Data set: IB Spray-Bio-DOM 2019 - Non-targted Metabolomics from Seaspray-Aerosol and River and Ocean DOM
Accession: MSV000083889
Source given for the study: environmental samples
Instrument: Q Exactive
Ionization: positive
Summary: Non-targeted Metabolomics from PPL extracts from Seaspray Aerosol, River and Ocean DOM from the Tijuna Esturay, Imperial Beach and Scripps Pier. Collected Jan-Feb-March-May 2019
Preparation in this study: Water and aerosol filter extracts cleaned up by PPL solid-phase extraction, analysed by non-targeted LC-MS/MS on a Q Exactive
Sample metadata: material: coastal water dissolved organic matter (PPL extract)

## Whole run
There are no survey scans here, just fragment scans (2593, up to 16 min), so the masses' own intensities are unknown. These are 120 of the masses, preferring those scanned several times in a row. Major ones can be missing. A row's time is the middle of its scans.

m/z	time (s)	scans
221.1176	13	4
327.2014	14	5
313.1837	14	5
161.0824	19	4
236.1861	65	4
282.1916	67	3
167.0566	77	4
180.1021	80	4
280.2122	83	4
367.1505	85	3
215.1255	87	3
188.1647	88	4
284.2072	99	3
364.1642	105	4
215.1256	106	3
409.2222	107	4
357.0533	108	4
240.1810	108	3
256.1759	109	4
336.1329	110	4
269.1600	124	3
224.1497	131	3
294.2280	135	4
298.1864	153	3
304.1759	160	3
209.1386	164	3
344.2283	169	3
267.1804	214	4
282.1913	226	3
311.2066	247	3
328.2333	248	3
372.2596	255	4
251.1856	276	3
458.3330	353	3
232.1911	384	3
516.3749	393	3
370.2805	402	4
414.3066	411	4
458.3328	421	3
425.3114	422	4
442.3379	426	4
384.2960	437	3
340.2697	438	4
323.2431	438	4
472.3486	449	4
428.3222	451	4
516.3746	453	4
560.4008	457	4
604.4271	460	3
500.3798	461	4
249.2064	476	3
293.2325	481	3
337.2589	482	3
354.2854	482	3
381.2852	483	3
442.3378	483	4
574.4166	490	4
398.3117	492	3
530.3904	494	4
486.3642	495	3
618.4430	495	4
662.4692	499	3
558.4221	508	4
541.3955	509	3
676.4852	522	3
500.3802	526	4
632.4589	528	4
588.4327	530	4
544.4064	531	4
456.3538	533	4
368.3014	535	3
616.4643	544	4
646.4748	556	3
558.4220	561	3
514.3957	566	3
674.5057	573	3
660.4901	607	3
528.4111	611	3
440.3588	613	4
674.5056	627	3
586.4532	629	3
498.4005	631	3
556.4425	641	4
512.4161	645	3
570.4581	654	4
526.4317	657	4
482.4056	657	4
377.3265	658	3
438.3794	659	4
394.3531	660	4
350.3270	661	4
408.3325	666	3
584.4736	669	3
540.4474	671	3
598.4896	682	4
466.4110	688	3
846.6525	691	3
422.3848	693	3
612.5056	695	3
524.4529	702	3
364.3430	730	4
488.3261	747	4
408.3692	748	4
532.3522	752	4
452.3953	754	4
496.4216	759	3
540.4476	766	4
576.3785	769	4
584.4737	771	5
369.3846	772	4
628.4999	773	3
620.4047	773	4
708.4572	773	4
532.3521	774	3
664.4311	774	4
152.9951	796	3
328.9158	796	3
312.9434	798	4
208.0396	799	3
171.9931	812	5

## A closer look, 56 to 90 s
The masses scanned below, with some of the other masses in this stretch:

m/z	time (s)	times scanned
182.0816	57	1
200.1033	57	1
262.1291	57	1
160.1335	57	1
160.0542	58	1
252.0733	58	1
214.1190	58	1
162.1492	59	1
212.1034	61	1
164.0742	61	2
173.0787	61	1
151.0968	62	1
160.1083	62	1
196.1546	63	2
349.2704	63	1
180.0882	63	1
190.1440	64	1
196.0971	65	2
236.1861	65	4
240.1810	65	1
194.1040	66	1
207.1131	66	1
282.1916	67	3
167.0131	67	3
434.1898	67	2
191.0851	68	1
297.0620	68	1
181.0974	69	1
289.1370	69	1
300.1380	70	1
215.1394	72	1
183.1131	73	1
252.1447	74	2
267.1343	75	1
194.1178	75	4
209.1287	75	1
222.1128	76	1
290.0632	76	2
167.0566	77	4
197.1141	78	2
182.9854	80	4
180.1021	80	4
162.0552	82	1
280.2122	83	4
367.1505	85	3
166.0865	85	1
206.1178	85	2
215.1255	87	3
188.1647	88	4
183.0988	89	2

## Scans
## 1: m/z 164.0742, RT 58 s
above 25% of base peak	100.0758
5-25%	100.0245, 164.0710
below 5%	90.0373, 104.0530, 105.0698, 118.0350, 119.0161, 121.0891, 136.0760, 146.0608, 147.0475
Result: The ion is C6H14NO2S+.
Annotated peaks:
- 100.0758 C5H10NO+ (CH4OS lost)

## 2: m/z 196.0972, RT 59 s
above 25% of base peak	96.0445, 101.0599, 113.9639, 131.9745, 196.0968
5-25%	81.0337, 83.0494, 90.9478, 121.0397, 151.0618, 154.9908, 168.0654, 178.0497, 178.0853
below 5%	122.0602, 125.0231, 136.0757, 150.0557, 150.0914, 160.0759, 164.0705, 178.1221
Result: Best ion formula, uncertain: C10H14NO3+.

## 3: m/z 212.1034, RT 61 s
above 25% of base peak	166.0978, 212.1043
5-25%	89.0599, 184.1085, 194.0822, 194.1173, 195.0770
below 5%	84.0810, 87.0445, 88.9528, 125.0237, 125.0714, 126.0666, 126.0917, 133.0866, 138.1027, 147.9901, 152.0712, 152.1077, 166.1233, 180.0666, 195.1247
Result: Likely formula C9H13N3O3 ([M+H]+, ion C9H14N3O3+).
Annotated peaks:
- 84.0810 C5H10N+ (C4H4N2O3 lost)
- 87.0445 C4H7O2+ (C5H7N3O lost)
- 89.0599 C4H9O2+ (C5H5N3O lost)
- 125.0237 C6H5O3+ (C3H9N3 lost)
- 125.0714 C6H9N2O+ (C3H5NO2 lost)
- 126.0666 C5H8N3O+ (C4H6O2 lost)
- 126.0917 C7H12NO+ (C2H2N2O2 lost)
- 138.1027 C7H12N3+ (C2H2O3 lost)
- 152.0712 C8H10NO2+ (CH4N2O lost)
- 166.0978 C8H12N3O+ (CH2O2 lost)
- 184.1085 C8H14N3O2+ (CO lost)
- 195.0770 C9H11N2O3+ (NH3 lost)
- 212.1043 C9H14N3O3+ (precursor)

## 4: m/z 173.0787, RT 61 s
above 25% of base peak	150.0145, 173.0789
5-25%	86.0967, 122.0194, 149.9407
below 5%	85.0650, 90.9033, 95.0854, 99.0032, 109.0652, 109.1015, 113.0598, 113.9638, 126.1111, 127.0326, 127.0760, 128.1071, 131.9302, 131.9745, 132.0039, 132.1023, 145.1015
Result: No confident formula. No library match.

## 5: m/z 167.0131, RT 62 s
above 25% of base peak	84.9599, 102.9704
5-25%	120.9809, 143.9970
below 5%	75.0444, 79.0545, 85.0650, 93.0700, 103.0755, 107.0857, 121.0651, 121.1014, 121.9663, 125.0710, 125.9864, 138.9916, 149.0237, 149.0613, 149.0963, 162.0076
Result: Reads as inorganic or metal-containing ion.

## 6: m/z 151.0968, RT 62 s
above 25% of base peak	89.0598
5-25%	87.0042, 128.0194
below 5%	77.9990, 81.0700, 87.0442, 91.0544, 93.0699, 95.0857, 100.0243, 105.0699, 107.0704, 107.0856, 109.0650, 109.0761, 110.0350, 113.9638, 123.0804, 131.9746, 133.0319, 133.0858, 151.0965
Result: Likely Triethylene glycol, OCCOCCOCCO (C6H14O4, [M+H]+). Class: Organooxygen compounds.
Annotated peaks:
- 87.0442 C4H7O2+
- 89.0598 C4H9O2+ (*CCOCCO)
- 107.0704 C4H11O3+ (C2H4O lost)
- 151.0965 C6H15O4+ (precursor)
Possible structures for C6H14O4 [M+H]+ (probability):
- 0.79 Triethylene glycol, OCCOCCOCCO
- 0.21 not listed

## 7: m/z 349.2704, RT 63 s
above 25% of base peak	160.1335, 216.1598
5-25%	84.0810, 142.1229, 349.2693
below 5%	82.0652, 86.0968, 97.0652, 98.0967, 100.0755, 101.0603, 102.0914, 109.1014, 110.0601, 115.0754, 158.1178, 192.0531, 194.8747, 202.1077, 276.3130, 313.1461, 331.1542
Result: By mass alone: 160.1335 C8H18NO2+, 142.1229 C8H16NO+, 84.0810 C5H10N+. Tentative formulas, best first: C17H37N2O5+, score 0.14. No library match.

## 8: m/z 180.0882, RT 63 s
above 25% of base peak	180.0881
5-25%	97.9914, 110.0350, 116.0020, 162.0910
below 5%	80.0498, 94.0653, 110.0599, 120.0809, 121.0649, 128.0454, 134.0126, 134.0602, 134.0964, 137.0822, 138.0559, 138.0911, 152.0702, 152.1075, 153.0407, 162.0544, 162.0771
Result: Best ion formula, uncertain: C7H10N5O+. The call may need more than this one scan.

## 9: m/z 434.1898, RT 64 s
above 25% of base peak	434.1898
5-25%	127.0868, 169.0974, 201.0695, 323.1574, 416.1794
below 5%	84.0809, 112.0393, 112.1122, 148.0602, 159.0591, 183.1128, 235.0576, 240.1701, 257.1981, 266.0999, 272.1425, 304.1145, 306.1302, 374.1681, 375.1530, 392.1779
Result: Likely formula C17H31N5O4S2 ([M+H]+, ion C17H32N5O4S2+). Class: Carboxylic acids and derivatives.
Annotated peaks:
- 84.0809 C5H10N+
- 112.0393 C5H6NO2+
- 112.1122 C7H14N+
- 127.0868 C6H11N2O+
- 148.0602 C5H10NO4+
- 159.0591 C6H11N2OS+
- 169.0974 C8H13N2O2+
- 183.1128 C9H15N2O2+
- 240.1701 C12H22N3O2+ (C5H10N2O2S2 lost)
- 257.1981 C12H25N4O2+ (C5H7NO2S2 lost)
- 266.0999 C9H20N3O2S2+ (C8H12N2O2 lost)
- 272.1425 C12H22N3O2S+ (C5H10N2O2S lost)
- 304.1145 C12H22N3O2S2+ (C5H10N2O2 lost)
- 306.1302 C12H24N3O2S2+ (C5H8N2O2 lost)
- 323.1574 C12H27N4O2S2+ (C5H5NO2 lost)
- 374.1681 C15H28N5O2S2+ (C2H4O2 lost)
- 375.1530 C15H27N4O3S2+ (C2H5NO lost)
- 392.1779 C15H30N5O3S2+ (C2H2O lost)
- 416.1794 C17H30N5O3S2+ (H2O lost)
- 434.1898 C17H32N5O4S2+ (precursor)

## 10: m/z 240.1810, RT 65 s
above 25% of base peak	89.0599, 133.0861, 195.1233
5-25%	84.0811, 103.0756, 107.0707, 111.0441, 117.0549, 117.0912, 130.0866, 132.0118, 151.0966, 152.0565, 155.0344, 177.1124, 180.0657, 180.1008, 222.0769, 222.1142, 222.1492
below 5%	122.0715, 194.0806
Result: Likely formula C10H22O5 ([M+NH4]+, ion C10H26NO5+).
Annotated peaks:
- 89.0599 C4H9O2+
- 103.0756 C5H11O2+
- 107.0707 C4H11O3+ (C6H15NO2 lost)
- 111.0441 C6H7O2+
- 117.0549 C5H9O3+
- 117.0912 C6H13O2+
- 151.0966 C6H15O4+ (C4H11NO lost)
- 177.1124 C8H17O4+
- 195.1233 C8H19O5+ (C2H7N lost)
Possible structures for C10H22O5 [M+NH4]+ (probability):
- 0.43 3,6,9,12-Tetraoxatetradecan-1-ol, CCOCCOCCOCCOCCO
- 0.57 not listed

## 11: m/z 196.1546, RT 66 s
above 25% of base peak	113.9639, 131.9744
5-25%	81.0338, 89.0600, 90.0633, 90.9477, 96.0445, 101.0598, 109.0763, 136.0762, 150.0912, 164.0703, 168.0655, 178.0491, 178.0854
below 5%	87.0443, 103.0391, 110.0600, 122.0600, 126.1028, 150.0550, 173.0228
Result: Reads as inorganic or metal-containing ion. This scan alone may not settle the call.

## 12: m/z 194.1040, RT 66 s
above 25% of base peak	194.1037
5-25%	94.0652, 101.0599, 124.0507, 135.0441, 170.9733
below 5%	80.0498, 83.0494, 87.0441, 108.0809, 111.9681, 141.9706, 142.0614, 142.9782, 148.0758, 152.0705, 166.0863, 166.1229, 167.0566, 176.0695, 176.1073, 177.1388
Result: Best ion formula, uncertain: C8H12N5O+. The call may need more than this one scan.

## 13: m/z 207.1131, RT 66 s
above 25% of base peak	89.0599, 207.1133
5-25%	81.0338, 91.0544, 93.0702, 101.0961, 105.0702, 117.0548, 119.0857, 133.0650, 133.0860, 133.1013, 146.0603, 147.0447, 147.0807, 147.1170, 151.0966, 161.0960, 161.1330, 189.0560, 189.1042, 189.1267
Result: Likely formula C11H14N2O2 ([M+H]+, ion C11H15N2O2+).
Annotated peaks:
- 81.0338 C5H5O+ (C6H10N2O lost)
- 91.0544 C7H7+ (C4H8N2O2 lost)
- 93.0702 C7H9+ (C4H6N2O2 lost)
- 105.0702 C8H9+ (C3H6N2O2 lost)
- 119.0857 C9H11+ (C2H4N2O2 lost)
- 133.0650 C9H9O+ (C2H6N2O lost)
- 146.0603 C9H8NO+ (C2H7NO lost)
- 147.0447 C9H7O2+ (C2H8N2 lost)
- 147.0807 C10H11O+ (CH4N2O lost)
- 207.1133 C11H15N2O2+ (precursor)

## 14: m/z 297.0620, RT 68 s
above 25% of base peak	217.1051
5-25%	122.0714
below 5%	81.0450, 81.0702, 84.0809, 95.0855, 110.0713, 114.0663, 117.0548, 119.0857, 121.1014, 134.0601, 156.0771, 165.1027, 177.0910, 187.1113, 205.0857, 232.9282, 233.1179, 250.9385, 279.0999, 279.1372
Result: Precursor loses SO3 to 217.1051. Tentative formulas, best first: C14H17O3S2+, score 0.39. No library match.

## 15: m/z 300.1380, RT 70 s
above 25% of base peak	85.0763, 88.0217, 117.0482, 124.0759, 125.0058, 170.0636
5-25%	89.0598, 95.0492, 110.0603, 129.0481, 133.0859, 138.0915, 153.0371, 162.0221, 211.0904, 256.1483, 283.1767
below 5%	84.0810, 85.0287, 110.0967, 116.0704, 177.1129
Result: Likely formula C13H21N3O3S ([M+H]+, ion C13H22N3O3S+).
Annotated peaks:
- 84.0810 C5H10N+
- 85.0763 C4H9N2+
- 88.0217 C3H6NS+
- 95.0492 C6H7O+
- 110.0603 C6H8NO+ (C7H14N2O2S lost)
- 117.0482 C4H9N2S+ (C9H13NO3 lost)
- 124.0759 C7H10NO+ (C6H12N2O2S lost)
- 125.0058 C6H5OS+ (C7H17N3O2 lost)
- 129.0481 C5H9N2S+ (C8H13NO3 lost)
- 138.0915 C8H12NO+ (C5H10N2O2S lost)
- 153.0371 C8H9OS+ (C5H13N3O2 lost)
- 162.0221 C5H8NO3S+ (C8H14N2 lost)
- 170.0636 C8H12NOS+ (C5H10N2O2 lost)
- 211.0904 C10H15N2OS+ (C3H7NO2 lost)
- 256.1483 C12H22N3OS+ (CO2 lost)

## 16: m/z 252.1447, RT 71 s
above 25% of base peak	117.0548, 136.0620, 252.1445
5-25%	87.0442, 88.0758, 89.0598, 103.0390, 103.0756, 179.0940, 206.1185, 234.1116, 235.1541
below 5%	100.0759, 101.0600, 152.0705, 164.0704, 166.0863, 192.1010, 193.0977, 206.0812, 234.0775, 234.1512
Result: Best ion formula, uncertain: C10H22NO6+. This ion alone may not settle the call.
Annotated peaks:
- 87.0442 C4H7O2+ (C6H15NO4 lost)
- 88.0758 C4H10NO+ (C6H12O5 lost)
- 89.0598 C4H9O2+ (C6H13NO4 lost)
- 100.0759 C5H10NO+ (C5H12O5 lost)
- 101.0600 C5H9O2+ (C5H13NO4 lost)
- 103.0390 C4H7O3+ (C6H15NO3 lost)
- 103.0756 C5H11O2+ (C5H11NO4 lost)
- 117.0548 C5H9O3+ (C5H13NO3 lost)
- 152.0705 C8H10NO2+
- 164.0704 C9H10NO2+
- 166.0863 C9H12NO2+
- 252.1445 C10H22NO6+ (precursor)

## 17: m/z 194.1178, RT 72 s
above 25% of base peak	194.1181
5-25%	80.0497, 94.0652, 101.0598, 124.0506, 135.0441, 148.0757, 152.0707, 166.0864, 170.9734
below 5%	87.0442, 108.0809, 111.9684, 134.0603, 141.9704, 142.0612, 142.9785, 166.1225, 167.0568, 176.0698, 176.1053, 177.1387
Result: Likely formula C11H15NO2 ([M+H]+, ion C11H16NO2+).
Annotated peaks:
- 80.0497 C5H6N+ (C6H10O2 lost)
- 87.0442 C4H7O2+ (C7H9N lost)
- 94.0652 C6H8N+ (C5H8O2 lost)
- 101.0598 C5H9O2+ (C6H7N lost)
- 108.0809 C7H10N+ (C4H6O2 lost)
- 134.0603 C8H8NO+ (C3H8O lost)
- 135.0441 C8H7O2+ (C3H9N lost)
- 148.0757 C9H10NO+ (C2H6O lost)
- 152.0707 C8H10NO2+ (C3H6 lost)
- 166.0864 C9H12NO2+ (C2H4 lost)
- 166.1225 C10H16NO+ (CO lost)
- 194.1181 C11H16NO2+ (precursor)

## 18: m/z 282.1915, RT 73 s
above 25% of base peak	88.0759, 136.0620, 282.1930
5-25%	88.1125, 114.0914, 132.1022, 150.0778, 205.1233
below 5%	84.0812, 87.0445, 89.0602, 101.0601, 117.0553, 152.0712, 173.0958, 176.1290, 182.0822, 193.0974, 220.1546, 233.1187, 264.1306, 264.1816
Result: Best ion formula, uncertain: C12H28NO6+.
Annotated peaks:
- 84.0812 C5H10N+
- 87.0445 C4H7O2+
- 88.0759 C4H10NO+ (C8H18O5 lost)
- 88.1125 C5H14N+ (C7H14O6 lost)
- 114.0914 C6H12NO+
- 132.1022 C6H14NO2+ (C6H14O4 lost)
- 220.1546 C10H22NO4+ (C2H6O2 lost)
- 264.1816 C12H26NO5+ (H2O lost)
- 282.1930 C12H28NO6+ (precursor)

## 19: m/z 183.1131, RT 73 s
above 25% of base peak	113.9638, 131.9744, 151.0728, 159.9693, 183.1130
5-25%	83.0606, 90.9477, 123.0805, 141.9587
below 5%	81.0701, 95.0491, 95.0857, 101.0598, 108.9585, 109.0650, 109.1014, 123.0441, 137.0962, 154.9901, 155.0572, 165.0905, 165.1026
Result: Best ion formula, uncertain: C9H15N2O2+. This ion alone may not settle the call. Much of the strong signal is not assigned to this ion.

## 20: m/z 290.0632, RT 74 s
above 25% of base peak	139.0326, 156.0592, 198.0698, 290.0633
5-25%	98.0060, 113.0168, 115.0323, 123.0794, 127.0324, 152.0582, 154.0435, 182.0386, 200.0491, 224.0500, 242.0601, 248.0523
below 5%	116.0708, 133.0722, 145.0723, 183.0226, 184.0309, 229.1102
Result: Tentative formulas, best first: C10H16N3O3S2+, score 0.59. If right, neutral C10H15N3O3S2, [M+H]+. Assuming C10H16N3O3S2+: assigned product ions: 248.0523 C8H14N3O2S2+, 242.0601 C9H12N3O3S+, 224.0500 C9H10N3O2S+, 200.0491 C7H10N3O2S+, 198.0698 C8H12N3OS+, 182.0386 C7H8N3OS+, 156.0592 C6H10N3S+, 154.0435 C6H8N3S+, 139.0326 C6H7N2S+, 127.0324 C5H7N2S+, 116.0708 C5H10NO2+, 115.0323 C4H7N2S+, 113.0168 C4H5N2S+, 98.0060 C4H4NS+. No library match.

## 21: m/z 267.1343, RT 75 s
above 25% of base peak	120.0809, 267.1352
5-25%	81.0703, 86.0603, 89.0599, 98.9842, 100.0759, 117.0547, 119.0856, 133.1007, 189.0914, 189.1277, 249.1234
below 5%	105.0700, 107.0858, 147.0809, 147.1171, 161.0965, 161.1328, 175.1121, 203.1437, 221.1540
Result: The ion is C13H19N2O4+. This scan alone may not settle the call.
Annotated peaks:
- 81.0703 C6H9+ (C7H10N2O4 lost)
- 86.0603 C4H8NO+ (C9H11NO3 lost)
- 89.0599 C4H9O2+ (C9H10N2O2 lost)
- 100.0759 C5H10NO+ (C8H9NO3 lost)
- 105.0700 C8H9+ (C5H10N2O4 lost)
- 107.0858 C8H11+ (C5H8N2O4 lost)
- 117.0547 C5H9O3+ (C8H10N2O lost)
- 119.0856 C9H11+ (C4H8N2O4 lost)
- 120.0809 C8H10N+ (C5H9NO4 lost)
- 147.0809 C10H11O+ (C3H8N2O3 lost)
- 147.1171 C11H15+ (C2H4N2O4 lost)
- 161.0965 C11H13O+ (C2H6N2O3 lost)
- 161.1328 C12H17+ (CH2N2O4 lost)
- 175.1121 C12H15O+ (CH4N2O3 lost)
- 189.0914 C12H13O2+ (CH6N2O2 lost)
- 249.1234 C13H17N2O3+ (H2O lost)
- 267.1352 C13H19N2O4+ (precursor)

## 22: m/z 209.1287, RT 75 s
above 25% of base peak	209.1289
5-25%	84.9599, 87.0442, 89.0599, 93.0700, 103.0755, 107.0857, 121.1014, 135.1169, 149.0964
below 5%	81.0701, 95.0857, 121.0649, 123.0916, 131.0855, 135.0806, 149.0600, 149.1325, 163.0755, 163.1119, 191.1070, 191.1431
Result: Best ion formula, uncertain: C11H17N2O2+. This scan alone may not settle the call.
Annotated peaks:
- 81.0701 C6H9+ (C5H8N2O2 lost)
- 87.0442 C4H7O2+ (C7H10N2 lost)
- 93.0700 C7H9+ (C4H8N2O2 lost)
- 95.0857 C7H11+ (C4H6N2O2 lost)
- 103.0755 C5H11O2+ (C6H6N2 lost)
- 107.0857 C8H11+ (C3H6N2O2 lost)
- 121.0649 C8H9O+ (C3H8N2O lost)
- 121.1014 C9H13+ (C2H4N2O2 lost)
- 123.0916 C7H11N2+ (C4H6O2 lost)
- 131.0855 C10H11+ (CH6N2O2 lost)
- 135.0806 C9H11O+ (C2H6N2O lost)
- 135.1169 C10H15+ (CH2N2O2 lost)
- 149.0600 C9H9O2+ (C2H8N2 lost)
- 149.0964 C10H13O+ (CH4N2O lost)
- 163.0755 C10H11O2+ (CH6N2 lost)
- 209.1289 C11H17N2O2+ (precursor)

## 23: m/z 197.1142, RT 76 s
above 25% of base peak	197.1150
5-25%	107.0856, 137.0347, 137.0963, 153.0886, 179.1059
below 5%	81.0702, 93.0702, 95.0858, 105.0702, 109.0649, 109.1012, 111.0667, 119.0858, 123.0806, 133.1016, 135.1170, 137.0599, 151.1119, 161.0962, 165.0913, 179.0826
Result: Best ion formula, uncertain: C7H13N6O+. The call may need more than this one scan.

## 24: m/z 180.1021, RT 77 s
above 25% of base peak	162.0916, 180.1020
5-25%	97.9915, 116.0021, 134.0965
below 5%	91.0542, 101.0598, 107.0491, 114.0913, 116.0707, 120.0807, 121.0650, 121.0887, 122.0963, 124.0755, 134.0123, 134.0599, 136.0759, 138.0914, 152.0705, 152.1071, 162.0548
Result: Likely formula C10H13NO2 ([M+H]+, ion C10H14NO2+).
Annotated peaks:
- 101.0598 C5H9O2+ (C5H5N lost)
- 107.0491 C7H7O+ (C3H7NO lost)
- 114.0913 C6H12NO+ (C4H2O lost)
- 120.0807 C8H10N+ (C2H4O2 lost)
- 121.0650 C8H9O+ (C2H5NO lost)
- 122.0963 C8H12N+ (C2H2O2 lost)
- 134.0599 C8H8NO+ (C2H6O lost)
- 134.0965 C9H12N+ (CH2O2 lost)
- 136.0759 C8H10NO+ (C2H4O lost)
- 138.0914 C8H12NO+ (C2H2O lost)
- 152.0705 C8H10NO2+ (C2H4 lost)
- 152.1071 C9H14NO+ (CO lost)
- 162.0916 C10H12NO+ (H2O lost)
- 180.1020 C10H14NO2+ (precursor)
Possible structures for C10H13NO2 [M+H]+ (probability):
- 0.20 fusaric acid, CCCCc1ccc(C(=O)O)nc1
- 0.04 3-(5-ethyl-2-pyridinyl)propanoic acid, CCc1ccc(CCC(=O)O)nc1
- 0.76 not listed

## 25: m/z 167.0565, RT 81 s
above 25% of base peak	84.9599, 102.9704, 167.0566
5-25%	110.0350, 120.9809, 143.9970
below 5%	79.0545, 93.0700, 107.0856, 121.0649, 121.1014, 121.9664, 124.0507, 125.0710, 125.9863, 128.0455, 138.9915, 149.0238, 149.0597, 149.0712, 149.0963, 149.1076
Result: Best ion formula, uncertain: C6H7N4O2+. Much of the strong signal is not assigned to this ion.

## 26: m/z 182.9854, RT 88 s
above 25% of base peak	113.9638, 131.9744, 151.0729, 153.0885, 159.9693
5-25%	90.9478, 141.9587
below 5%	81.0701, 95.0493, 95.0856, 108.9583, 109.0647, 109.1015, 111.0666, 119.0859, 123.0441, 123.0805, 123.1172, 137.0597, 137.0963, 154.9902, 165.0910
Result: Likely iron adduct ion: FeC5H7N2O2+.

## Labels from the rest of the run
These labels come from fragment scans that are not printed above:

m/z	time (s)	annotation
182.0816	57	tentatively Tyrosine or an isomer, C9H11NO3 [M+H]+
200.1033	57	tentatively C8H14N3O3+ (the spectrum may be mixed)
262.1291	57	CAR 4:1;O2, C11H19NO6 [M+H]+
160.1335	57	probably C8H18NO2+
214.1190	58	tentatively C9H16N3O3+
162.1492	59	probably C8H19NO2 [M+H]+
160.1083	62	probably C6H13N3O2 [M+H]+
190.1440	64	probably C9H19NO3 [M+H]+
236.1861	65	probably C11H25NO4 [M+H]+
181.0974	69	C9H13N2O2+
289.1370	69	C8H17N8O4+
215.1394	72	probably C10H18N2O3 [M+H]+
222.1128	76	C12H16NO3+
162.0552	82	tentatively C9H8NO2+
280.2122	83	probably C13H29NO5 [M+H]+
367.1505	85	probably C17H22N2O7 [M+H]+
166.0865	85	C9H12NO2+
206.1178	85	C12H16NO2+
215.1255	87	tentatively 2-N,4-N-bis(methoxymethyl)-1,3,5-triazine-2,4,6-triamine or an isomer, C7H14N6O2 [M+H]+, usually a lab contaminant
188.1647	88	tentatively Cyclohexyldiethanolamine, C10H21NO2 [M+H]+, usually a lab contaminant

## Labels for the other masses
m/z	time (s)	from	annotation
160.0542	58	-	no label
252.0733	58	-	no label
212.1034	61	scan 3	probably C9H13N3O3 [M+H]+
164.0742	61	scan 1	C6H14NO2S+
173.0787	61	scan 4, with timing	probably [M+Na]+ of the molecule that gives 151.0968 (likely Triethylene glycol), usually a lab contaminant
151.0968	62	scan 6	likely Triethylene glycol, C6H14O4 [M+H]+, usually a lab contaminant
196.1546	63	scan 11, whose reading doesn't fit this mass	no label
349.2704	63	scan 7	no label
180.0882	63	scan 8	tentatively C7H10N5O+
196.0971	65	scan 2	tentatively C10H14NO3+
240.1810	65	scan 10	probably C10H22O5 [M+NH4]+
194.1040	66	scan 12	tentatively C8H12N5O+
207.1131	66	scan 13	probably C11H14N2O2 [M+H]+
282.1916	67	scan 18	tentatively C12H28NO6+
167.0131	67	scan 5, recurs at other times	probably an inorganic or metal-containing ion (perhaps background, or a peak's tail)
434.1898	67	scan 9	probably C17H31N5O4S2 [M+H]+
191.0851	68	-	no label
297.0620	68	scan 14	no label
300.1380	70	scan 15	probably C13H21N3O3S [M+H]+
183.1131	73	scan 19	tentatively C9H15N2O2+ (the spectrum may be mixed)
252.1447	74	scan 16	tentatively C10H22NO6+
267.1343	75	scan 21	probably C13H19N2O4+
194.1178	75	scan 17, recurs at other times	probably C11H15NO2 [M+H]+ (perhaps background, or a peak's tail)
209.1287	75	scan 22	tentatively C11H17N2O2+
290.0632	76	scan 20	no label
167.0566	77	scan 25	tentatively C6H7N4O2+ (the spectrum may be mixed)
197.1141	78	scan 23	tentatively C7H13N6O+
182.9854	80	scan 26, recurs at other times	probably an iron adduct ion (perhaps background, or a peak's tail)
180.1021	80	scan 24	probably C10H13NO2 [M+H]+
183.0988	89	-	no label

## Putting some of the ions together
- At 62 s, 2 masses probably come from one molecule, likely Triethylene glycol (C6H14O4), usually a lab contaminant: 151.0968 [M+H]+ and 173.0787 [M+Na]+.